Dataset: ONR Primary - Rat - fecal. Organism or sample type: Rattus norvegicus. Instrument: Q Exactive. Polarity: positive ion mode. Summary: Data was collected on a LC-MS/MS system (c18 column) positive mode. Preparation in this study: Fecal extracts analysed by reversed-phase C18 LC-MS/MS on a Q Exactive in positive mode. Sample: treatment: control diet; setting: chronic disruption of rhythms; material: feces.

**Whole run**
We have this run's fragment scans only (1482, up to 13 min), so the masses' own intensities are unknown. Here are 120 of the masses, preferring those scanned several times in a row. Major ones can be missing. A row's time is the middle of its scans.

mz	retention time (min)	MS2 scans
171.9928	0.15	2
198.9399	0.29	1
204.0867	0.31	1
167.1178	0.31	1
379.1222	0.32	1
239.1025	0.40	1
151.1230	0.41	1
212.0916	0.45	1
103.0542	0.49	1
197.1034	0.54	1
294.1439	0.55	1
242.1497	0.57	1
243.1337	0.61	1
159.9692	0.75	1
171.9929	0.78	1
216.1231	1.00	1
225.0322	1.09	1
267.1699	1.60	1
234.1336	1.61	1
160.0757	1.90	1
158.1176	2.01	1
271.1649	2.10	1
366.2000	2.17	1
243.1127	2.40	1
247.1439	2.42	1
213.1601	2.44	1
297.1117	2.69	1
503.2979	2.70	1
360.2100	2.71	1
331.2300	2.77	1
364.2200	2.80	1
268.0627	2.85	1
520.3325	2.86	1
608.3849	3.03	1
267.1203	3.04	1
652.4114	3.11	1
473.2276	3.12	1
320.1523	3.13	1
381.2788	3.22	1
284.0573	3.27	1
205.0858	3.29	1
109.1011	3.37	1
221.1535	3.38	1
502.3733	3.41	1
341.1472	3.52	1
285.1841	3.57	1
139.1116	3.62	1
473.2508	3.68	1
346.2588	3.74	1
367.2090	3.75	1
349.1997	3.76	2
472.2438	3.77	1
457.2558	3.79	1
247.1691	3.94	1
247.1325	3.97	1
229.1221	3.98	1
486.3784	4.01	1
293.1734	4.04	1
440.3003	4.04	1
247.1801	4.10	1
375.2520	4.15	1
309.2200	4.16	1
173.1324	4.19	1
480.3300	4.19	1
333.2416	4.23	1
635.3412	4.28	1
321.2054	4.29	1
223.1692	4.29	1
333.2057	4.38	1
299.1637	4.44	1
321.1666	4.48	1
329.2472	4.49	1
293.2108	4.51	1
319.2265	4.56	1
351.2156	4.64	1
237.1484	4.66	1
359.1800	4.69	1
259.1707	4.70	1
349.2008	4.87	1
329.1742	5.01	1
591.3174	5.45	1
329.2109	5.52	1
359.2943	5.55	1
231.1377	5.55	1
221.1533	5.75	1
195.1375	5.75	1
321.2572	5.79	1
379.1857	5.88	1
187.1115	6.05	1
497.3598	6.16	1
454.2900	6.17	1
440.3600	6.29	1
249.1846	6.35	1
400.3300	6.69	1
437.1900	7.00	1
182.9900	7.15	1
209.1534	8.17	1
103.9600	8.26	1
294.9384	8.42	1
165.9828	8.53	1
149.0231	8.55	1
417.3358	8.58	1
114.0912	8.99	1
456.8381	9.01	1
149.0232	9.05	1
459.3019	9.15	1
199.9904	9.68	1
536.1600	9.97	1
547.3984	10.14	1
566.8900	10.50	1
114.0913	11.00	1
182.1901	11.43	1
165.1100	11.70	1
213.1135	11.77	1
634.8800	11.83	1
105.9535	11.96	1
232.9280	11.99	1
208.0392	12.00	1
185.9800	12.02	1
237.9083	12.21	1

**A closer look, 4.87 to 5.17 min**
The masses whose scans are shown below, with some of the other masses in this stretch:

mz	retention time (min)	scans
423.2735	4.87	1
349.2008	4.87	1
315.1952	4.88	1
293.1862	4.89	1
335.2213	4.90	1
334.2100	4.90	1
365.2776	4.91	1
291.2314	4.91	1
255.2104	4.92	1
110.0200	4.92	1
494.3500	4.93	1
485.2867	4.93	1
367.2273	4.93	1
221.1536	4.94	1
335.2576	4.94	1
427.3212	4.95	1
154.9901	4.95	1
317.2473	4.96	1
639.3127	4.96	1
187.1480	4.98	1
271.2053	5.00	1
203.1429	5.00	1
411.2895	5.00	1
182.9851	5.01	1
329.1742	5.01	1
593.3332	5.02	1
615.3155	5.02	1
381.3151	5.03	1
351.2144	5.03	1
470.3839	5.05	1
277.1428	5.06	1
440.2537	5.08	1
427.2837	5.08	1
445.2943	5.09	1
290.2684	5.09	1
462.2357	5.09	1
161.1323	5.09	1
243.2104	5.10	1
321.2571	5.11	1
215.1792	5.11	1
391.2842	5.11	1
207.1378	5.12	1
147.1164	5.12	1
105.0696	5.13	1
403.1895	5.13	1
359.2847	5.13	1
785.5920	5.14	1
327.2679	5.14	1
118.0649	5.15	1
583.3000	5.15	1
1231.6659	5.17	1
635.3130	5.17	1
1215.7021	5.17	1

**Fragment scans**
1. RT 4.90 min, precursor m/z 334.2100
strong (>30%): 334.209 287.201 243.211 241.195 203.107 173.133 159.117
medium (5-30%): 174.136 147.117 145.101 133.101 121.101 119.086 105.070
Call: Small ions: 147.117 C11H15+, 133.101 C10H13+, 121.101 C9H13+, 119.086 C9H11+, 105.070 C8H9+.

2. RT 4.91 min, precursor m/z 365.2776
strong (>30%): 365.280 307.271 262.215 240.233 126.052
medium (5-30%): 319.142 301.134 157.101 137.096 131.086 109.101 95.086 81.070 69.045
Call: Likely Lauramidopropyl betaine, CCCCCCCCCCCC(=O)NCCC[N+](C)(C)CC(=O)[O-] or a close isomer (C19H38N2O3, [M+Na]+). (p = 0.90). Class: Carboxylic acids and derivatives.
Fragment ions: 69.045 = C3H5N2+; 81.070 = C6H9+; 95.086 = C7H11+; 109.101 = C8H13+; 126.052 = C4H9NNaO2+; 131.086 = C10H11+; 137.096 = C9H13O+; 157.101 = C12H13+; 240.233 = C15H30NO+; 262.215 = C15H29NNaO+; 307.271 = C17H36N2NaO+ (loss of C2H2O2); 365.280 = C19H38N2NaO3+ precursor

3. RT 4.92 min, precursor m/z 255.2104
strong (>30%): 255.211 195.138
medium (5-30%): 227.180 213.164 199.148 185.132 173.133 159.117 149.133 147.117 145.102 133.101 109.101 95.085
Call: Ion formula C19H27+; adduct and structure open. (p = 0.96).
Fragment ions: 95.085 = C7H11+; 109.101 = C8H13+; 133.101 = C10H13+; 145.102 = C11H13+; 147.117 = C11H15+; 149.133 = C11H17+; 159.117 = C12H15+ (loss of C7H12); 173.133 = C13H17+ (loss of C6H10); 185.132 = C14H17+ (loss of C5H10); 199.148 = C15H19+ (loss of C4H8); 213.164 = C16H21+ (loss of C3H6); 227.180 = C17H23+ (loss of C2H4); 255.211 = C19H27+ precursor

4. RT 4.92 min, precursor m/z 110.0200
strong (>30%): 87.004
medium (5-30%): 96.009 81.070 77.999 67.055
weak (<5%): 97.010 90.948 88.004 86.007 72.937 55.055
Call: No confident match or formula.

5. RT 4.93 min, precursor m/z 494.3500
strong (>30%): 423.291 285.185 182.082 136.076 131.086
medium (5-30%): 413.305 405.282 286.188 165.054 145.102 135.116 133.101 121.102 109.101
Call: Small ions: 145.102 C11H13+, 136.076 C8H10NO+, 135.116 C10H15+, 133.101 C10H13+, 131.086 C10H11+, 121.102 C9H13+, 109.101 C8H13+.

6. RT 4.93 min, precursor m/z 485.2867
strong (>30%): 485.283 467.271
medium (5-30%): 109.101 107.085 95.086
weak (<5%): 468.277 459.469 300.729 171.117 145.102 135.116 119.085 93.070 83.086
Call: Small ions: 171.117 C13H15+, 145.102 C11H13+, 119.085 C9H11+, 109.101 C8H13+, 107.085 C8H11+, 95.086 C7H11+, 93.070 C7H9+, 83.086 C6H11+.

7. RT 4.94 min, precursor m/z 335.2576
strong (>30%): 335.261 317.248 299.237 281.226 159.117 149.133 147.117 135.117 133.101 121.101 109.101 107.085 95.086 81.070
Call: C21H34O3, [M+H]+: 11-Keto-pregnanediol or an isomer (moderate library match). CC(O)C1CCC2C3CCC4CC(O)CCC4(C)C3C(=O)CC12C. Compound class: Lipids and lipid-like molecules / Steroids and steroid derivatives.
Fragment ions: 95.086 = C7H11+; 107.085 = C8H11+; 109.101 = C8H13+; 121.101 = C9H13+; 133.101 = C10H13+; 135.117 = C10H15+; 147.117 = C11H15+; 149.133 = C11H17+; 159.117 = C12H15+; 281.226 = C21H29+ (loss of 3 H2O); 299.237 = C21H31O+ (loss of 2 H2O); 317.248 = C21H33O2+ (loss of H2O); 335.261 = C21H35O3+ precursor

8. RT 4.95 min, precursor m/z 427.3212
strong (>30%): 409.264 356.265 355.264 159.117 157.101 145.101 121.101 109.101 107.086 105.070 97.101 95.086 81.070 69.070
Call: Candidate ion formulas, none certain: C28H43O3+ 0.48. Small ions: 159.117 C12H15+, 157.101 C12H13+, 145.101 C11H13+, 121.101 C9H13+, 109.101 C8H13+, 107.086 C8H11+, 105.070 C8H9+, 97.101 C7H13+, 95.086 C7H11+, 81.070 C6H9+, 69.070 C5H9+.

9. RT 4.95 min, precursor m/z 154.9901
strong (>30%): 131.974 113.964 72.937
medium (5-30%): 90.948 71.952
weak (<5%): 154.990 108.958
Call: Likely inorganic or metal-containing ion. (p = 0.80)

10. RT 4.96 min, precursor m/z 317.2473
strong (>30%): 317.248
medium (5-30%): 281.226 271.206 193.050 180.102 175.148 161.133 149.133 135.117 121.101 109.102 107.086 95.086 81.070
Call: Elutes with scan 7, and together they fit one molecule, C21H34O3, as [M+H]+ there and [M+H-H2O]+ here. That would make the ion C21H33O2+.
Fragment ions: 81.070 = C6H9+; 95.086 = C7H11+; 107.086 = C8H11+; 109.102 = C8H13+; 121.101 = C9H13+; 135.117 = C10H15+; 149.133 = C11H17+; 161.133 = C12H17+; 175.148 = C13H19+; 271.206 = C19H27O+ (loss of C2H6O); 281.226 = C21H29+ (loss of 2 H2O); 317.248 = C21H33O2+ precursor
Chance of each structure for C21H32O2 [M+H]+: CC(=O)C1=CCC2C3CCC4CC(O)CCC4(C)C3CCC12C: 23%; CC(=O)C1CC(=O)C2C3CCC4CCCCC4(C)C3CCC12C: 3%; none of these: 74%

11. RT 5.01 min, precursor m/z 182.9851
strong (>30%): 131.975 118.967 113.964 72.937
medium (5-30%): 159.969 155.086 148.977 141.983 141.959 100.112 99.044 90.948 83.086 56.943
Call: Likely inorganic or metal-containing ion. (p = 0.80)

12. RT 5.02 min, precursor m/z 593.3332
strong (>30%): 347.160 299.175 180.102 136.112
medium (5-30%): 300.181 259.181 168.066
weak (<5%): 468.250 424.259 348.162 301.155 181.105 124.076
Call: [M+H]+ of C33H44N4O6; best candidate, uncertain: Urobilinogen, CCC1=C(C)C(Cc2[nH]c(Cc3[nH]c(CC4NC(=O)C(C)=C4CC)c(C)c3CCC(=O)O)c(CCC(=O)O)c2C)NC1=O. (p = 0.61). Class: Tetrapyrroles and derivatives.
Fragment ions: 124.076 = C7H10NO+; 136.112 = C9H14N+; 168.066 = C8H10NO3+; 180.102 = C10H14NO2+; 259.181 = C16H23N2O+; 299.175 = C18H23N2O2+; 300.181 = C15H26NO5+; 347.160 = C18H23N2O5+
Chance of each structure for C33H44N4O6 [M+H]+: Urobilinogen, CCC1=C(C)C(Cc2[nH]c(Cc3[nH]c(CC4NC(=O)C(C)=C4CC)c(C)c3CCC(=O)O)c(CCC(=O)O)c2C)NC1=O: 61%; CCC1=C(C)C(Cc2[nH]c(Cc3[nH]c(CC4NC(=O)C(CC)=C4C)c(C)c3CCC(=O)O)c(CCC(=O)O)c2C)NC1=O: 8%; none of these: 31%

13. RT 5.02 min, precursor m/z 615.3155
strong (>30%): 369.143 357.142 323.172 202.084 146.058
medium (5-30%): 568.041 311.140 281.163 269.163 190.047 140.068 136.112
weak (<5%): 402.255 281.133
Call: Appears at about the same time as scan 12, and the two masses fit one molecule, C33H44N4O6, as [M+H]+ there and [M+Na]+ here. So this ion is probably C33H44N4NaO6+.
Fragment ions: 136.112 = C9H14N+; 140.068 = C5H11NNaO2+; 146.058 = C7H9NNaO+; 190.047 = C8H9NNaO3+; 202.084 = C10H13NNaO2+; 269.163 = C15H22N2NaO+; 281.133 = C22H17+; 281.163 = C16H22N2NaO+; 357.142 = C17H22N2NaO5+; 369.143 = C18H22N2NaO5+; 402.255 = C26H32N3O+
Chance of each structure for C33H44N4O6 [M+Na]+: C=CC1=C(C)C(Cc2[nH]c(CC3=C(CCC(=O)O)C(C)C(=CC4NC(=O)C(C)C4CC)N3)c(CCC(=O)O)c2C)NC1=O: 23%; none of these: 77%

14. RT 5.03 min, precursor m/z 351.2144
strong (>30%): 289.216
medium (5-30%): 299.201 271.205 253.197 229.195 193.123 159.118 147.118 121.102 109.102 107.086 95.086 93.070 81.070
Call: Tentative composition C18H32NaO5+. Another ion of the same compound would help confirm this.

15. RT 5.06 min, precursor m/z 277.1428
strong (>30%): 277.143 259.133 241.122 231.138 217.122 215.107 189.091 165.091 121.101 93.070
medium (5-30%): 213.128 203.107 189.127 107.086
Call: Ion formula C16H21O4+; adduct and structure open. (p = 0.99).
Fragment ions: 93.070 = C7H9+; 107.086 = C8H11+; 121.101 = C9H13+; 165.091 = C10H13O2+; 189.091 = C12H13O2+ (loss of C4H8O2); 189.127 = C13H17O+ (loss of C3H4O3); 203.107 = C13H15O2+ (loss of C3H6O2); 213.128 = C15H17O+ (loss of CH2O2 + H2O); 215.107 = C14H15O2+ (loss of C2H6O2); 217.122 = C14H17O2+ (loss of C2H4O2); 231.138 = C15H19O2+ (loss of CH2O2); 241.122 = C16H17O2+ (loss of 2 H2O); 259.133 = C16H19O3+ (loss of H2O); 277.143 = C16H21O4+ precursor
Chance of each structure: CC1=C(C)C(=O)C(CCC2(C)CCC(=O)O2)=C(C)C1=O as [M+H]+: 17%; Tocopheronic acid, CC1=C(C)C(=O)C(CCC(C)(O)CCC(=O)O)=C(C)C1=O as [M+H-H2O]+: 11%; CC(=CCC1=C(C)C(=O)C(C)=C(C)C1=O)CCC(=O)O as [M+H]+: 9%; none of these: 63%

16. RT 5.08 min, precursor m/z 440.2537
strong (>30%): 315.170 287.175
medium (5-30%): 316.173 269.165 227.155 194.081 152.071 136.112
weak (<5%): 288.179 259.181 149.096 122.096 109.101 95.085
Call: Tentative composition C25H34N3O4+. The call may need more than this one scan. (p = 0.62).
Fragment ions: 136.112 = C9H14N+; 149.096 = C10H13O+; 152.071 = C8H10NO2+; 194.081 = C10H12NO3+; 227.155 = C15H19N2+; 269.165 = C17H21N2O+; 287.175 = C17H23N2O2+; 315.170 = C18H23N2O3+

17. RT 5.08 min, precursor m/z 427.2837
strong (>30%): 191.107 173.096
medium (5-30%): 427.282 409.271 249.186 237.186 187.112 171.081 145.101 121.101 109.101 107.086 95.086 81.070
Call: Ion formula C27H39O4+; adduct and structure open. (p = 0.99).
Fragment ions: 81.070 = C6H9+; 95.086 = C7H11+; 107.086 = C8H11+; 109.101 = C8H13+; 121.101 = C9H13+; 145.101 = C11H13+; 171.081 = C12H11O+; 173.096 = C12H13O+; 187.112 = C13H15O+; 191.107 = C12H15O2+; 249.186 = C16H25O2+; 427.282 = C27H39O4+ precursor

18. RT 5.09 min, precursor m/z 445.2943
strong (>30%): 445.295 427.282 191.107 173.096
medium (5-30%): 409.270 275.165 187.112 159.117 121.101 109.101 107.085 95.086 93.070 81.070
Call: Ion formula C27H41O5+; adduct and structure open. (p = 0.99).
Fragment ions: 81.070 = C6H9+; 93.070 = C7H9+; 95.086 = C7H11+; 107.085 = C8H11+; 109.101 = C8H13+; 121.101 = C9H13+; 159.117 = C12H15+; 173.096 = C12H13O+; 187.112 = C13H15O+; 191.107 = C12H15O2+; 275.165 = C17H23O3+; 445.295 = C27H41O5+ precursor

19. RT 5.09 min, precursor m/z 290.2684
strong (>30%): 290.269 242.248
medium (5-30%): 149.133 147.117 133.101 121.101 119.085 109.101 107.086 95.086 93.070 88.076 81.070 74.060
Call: Ion formula C16H36NO3+; adduct and structure open. A better scan would help confirm this. (p = 0.91).
Fragment ions: 74.060 = C3H8NO+; 81.070 = C6H9+; 88.076 = C4H10NO+; 93.070 = C7H9+; 95.086 = C7H11+; 107.086 = C8H11+; 109.101 = C8H13+; 119.085 = C9H11+; 121.101 = C9H13+; 133.101 = C10H13+; 147.117 = C11H15+; 149.133 = C11H17+; 242.248 = C15H32NO+ (loss of CH4O2); 290.269 = C16H36NO3+ precursor

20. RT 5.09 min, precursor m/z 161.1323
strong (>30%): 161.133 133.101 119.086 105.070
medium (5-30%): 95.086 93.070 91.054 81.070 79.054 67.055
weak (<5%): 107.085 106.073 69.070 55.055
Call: Ion formula C12H17+; adduct and structure open. (p = 0.99).
Fragment ions: 55.055 = C4H7+; 67.055 = C5H7+ (loss of C7H10); 69.070 = C5H9+ (loss of C7H8); 79.054 = C6H7+ (loss of C6H10); 81.070 = C6H9+ (loss of C6H8); 91.054 = C7H7+ (loss of C5H10); 93.070 = C7H9+ (loss of C5H8); 95.086 = C7H11+ (loss of C5H6); 105.070 = C8H9+ (loss of C4H8); 107.085 = C8H11+ (loss of C4H6); 119.086 = C9H11+ (loss of C3H6); 133.101 = C10H13+ (loss of C2H4); 161.133 = C12H17+ precursor

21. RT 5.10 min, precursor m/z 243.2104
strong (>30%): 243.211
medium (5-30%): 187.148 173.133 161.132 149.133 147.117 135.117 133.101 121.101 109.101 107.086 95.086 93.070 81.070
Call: Ion formula C18H27+; adduct and structure open. (p = 1.00).
Fragment ions: 81.070 = C6H9+; 93.070 = C7H9+; 95.086 = C7H11+; 107.086 = C8H11+; 109.101 = C8H13+; 121.101 = C9H13+; 133.101 = C10H13+; 135.117 = C10H15+; 147.117 = C11H15+ (loss of C7H12); 149.133 = C11H17+ (loss of C7H10); 161.132 = C12H17+ (loss of C6H10); 173.133 = C13H17+ (loss of C5H10); 187.148 = C14H19+ (loss of C4H8); 243.211 = C18H27+ precursor

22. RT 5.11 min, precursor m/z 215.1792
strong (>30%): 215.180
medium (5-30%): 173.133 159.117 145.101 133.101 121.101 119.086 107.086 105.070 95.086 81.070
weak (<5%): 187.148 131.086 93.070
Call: Ion formula C16H23+; adduct and structure open. May be an in-source fragment. (p = 1.00).
Fragment ions: 81.070 = C6H9+; 93.070 = C7H9+; 95.086 = C7H11+; 105.070 = C8H9+; 107.086 = C8H11+; 119.086 = C9H11+ (loss of C7H12); 121.101 = C9H13+ (loss of C7H10); 131.086 = C10H11+ (loss of C6H12); 133.101 = C10H13+ (loss of C6H10); 145.101 = C11H13+ (loss of C5H10); 159.117 = C12H15+ (loss of C4H8); 173.133 = C13H17+ (loss of C3H6); 187.148 = C14H19+ (loss of C2H4); 215.180 = C16H23+ precursor

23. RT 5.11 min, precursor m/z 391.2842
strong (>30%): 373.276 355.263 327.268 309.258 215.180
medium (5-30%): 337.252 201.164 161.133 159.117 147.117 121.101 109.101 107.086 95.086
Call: Neutral formula C24H38O4 ([M+H]+); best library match 12-Ketolithocholic acid, SMILES CC(CCC(=O)O)C1CCC2C3CCC4CC(O)CCC4(C)C3CC(=O)C12C. Belongs to Lipids and lipid-like molecules / Steroids and steroid derivatives.
Fragment ions: 95.086 = C7H11+; 107.086 = C8H11+; 109.101 = C8H13+; 121.101 = C9H13+; 147.117 = C11H15+; 159.117 = C12H15+; 161.133 = C12H17+; 201.164 = C15H21+; 215.180 = C16H23+; 309.258 = C23H33+; 327.268 = C23H35O+ (loss of CH2O2 + H2O); 337.252 = C24H33O+ (loss of 3 H2O); 355.263 = C24H35O2+ (loss of 2 H2O)

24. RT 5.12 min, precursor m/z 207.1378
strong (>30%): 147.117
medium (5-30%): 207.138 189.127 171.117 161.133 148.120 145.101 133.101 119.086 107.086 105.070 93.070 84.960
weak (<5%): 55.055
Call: Ion formula C13H19O2+; adduct and structure open. (p = 1.00).
Fragment ions: 55.055 = C4H7+; 93.070 = C7H9+; 105.070 = C8H9+; 107.086 = C8H11+; 119.086 = C9H11+ (loss of C4H8O2); 133.101 = C10H13+ (loss of C3H6O2); 145.101 = C11H13+ (loss of C2H6O2); 147.117 = C11H15+ (loss of C2H4O2); 161.133 = C12H17+ (loss of CH2O2); 171.117 = C13H15+ (loss of 2 H2O); 189.127 = C13H17O+ (loss of H2O); 207.138 = C13H19O2+ precursor

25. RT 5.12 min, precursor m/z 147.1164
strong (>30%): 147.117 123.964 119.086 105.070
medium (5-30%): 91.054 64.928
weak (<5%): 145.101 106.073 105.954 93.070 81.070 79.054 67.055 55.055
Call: Ion formula C11H15+; adduct and structure open. (p = 1.00).
Fragment ions: 55.055 = C4H7+ (loss of C7H8); 67.055 = C5H7+ (loss of C6H8); 79.054 = C6H7+ (loss of C5H8); 81.070 = C6H9+ (loss of C5H6); 91.054 = C7H7+ (loss of C4H8); 93.070 = C7H9+ (loss of C4H6); 105.070 = C8H9+ (loss of C3H6); 119.086 = C9H11+ (loss of C2H4); 147.117 = C11H15+ precursor

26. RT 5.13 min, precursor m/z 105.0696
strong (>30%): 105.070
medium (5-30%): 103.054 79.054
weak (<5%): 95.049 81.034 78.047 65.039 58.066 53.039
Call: Ion formula C8H9+; adduct and structure open. (p = 1.00).
Fragment ions: 53.039 = C4H5+ (loss of C4H4); 79.054 = C6H7+ (loss of C2H2); 105.070 = C8H9+ precursor

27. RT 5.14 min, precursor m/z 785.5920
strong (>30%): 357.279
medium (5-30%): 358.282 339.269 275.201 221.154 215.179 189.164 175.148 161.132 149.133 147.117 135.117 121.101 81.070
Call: Ion formula C48H81O8+; adduct and structure open. (p = 1.00). Class: Steroids and steroid derivatives.
Fragment ions: 81.070 = C6H9+; 121.101 = C9H13+; 135.117 = C10H15+; 147.117 = C11H15+; 149.133 = C11H17+; 161.132 = C12H17+; 175.148 = C13H19+; 189.164 = C14H21+; 215.179 = C16H23+; 221.154 = C14H21O2+; 275.201 = C18H27O2+; 339.269 = C24H35O+; 357.279 = C24H37O2+

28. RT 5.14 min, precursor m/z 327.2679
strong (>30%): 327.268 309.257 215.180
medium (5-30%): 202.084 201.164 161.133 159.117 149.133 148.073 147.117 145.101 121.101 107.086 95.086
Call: Ion formula C23H35O+; adduct and structure open. (p = 1.00). Class: Steroids and steroid derivatives.
Fragment ions: 95.086 = C7H11+; 107.086 = C8H11+; 121.101 = C9H13+; 145.101 = C11H13+; 147.117 = C11H15+; 149.133 = C11H17+; 159.117 = C12H15+; 161.133 = C12H17+; 201.164 = C15H21+; 215.180 = C16H23+; 309.257 = C23H33+ (loss of H2O); 327.268 = C23H35O+ precursor

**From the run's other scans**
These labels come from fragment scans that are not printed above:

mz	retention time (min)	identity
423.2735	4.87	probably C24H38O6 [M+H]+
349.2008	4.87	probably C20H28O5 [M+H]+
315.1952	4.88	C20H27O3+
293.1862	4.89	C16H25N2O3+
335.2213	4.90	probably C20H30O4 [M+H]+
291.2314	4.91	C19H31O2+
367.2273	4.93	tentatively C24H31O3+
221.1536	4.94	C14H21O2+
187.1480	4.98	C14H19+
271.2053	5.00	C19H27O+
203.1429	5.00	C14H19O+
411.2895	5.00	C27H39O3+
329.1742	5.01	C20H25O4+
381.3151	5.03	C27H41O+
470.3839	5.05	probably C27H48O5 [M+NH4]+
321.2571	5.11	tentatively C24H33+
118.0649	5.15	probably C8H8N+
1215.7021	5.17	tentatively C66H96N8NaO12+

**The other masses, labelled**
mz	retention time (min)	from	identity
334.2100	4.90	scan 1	unassigned
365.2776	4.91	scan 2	likely Lauramidopropyl betaine or an isomer, C19H38N2O3 [M+Na]+, usually a lab contaminant
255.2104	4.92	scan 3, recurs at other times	C19H27+ (perhaps background, or a peak's tail)
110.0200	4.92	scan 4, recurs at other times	unassigned (perhaps background, or a peak's tail)
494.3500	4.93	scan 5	unassigned
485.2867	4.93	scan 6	unassigned
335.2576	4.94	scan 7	tentatively 11-Keto-pregnanediol or an isomer, C21H34O3 [M+H]+
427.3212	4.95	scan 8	unassigned
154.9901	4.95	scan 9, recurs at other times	probably an inorganic or metal-containing ion (perhaps background, or a peak's tail)
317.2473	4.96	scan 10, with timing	probably [M+H-H2O]+ of the molecule that gives 335.2576 (tentatively 11-Keto-pregnanediol or an isomer)
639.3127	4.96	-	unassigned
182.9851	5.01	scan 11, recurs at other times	probably an inorganic or metal-containing ion (perhaps background, or a peak's tail)
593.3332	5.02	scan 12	tentatively Urobilinogen, C33H44N4O6 [M+H]+
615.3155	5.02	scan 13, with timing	probably [M+Na]+ of the molecule that gives 593.3332 (tentatively Urobilinogen)
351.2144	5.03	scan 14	tentatively C18H32NaO5+
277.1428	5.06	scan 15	C16H21O4+
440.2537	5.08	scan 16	tentatively C25H34N3O4+
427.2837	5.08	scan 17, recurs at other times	C27H39O4+ (perhaps background, or a peak's tail)
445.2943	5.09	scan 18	C27H41O5+
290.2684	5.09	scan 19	probably C16H36NO3+
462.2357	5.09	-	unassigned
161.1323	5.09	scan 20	C12H17+
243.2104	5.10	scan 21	C18H27+
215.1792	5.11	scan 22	C16H23+
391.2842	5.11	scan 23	putatively 12-Ketolithocholic acid, C24H38O4 [M+H]+
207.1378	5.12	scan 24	C13H19O2+
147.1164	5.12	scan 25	C11H15+
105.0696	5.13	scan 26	C8H9+
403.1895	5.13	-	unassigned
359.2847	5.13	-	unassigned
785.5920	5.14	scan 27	C48H81O8+
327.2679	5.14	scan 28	C23H35O+
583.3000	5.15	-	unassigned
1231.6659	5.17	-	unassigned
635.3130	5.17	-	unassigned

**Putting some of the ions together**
- At 4.94 min, 2 masses probably come from one molecule, tentatively 11-Keto-pregnanediol or an isomer (C21H34O3): 335.2576 [M+H]+ and 317.2473 [M+H-H2O]+.
- At 5.02 min, 2 masses probably come from one molecule, tentatively Urobilinogen (C33H44N4O6): 593.3332 [M+H]+ and 615.3155 [M+Na]+.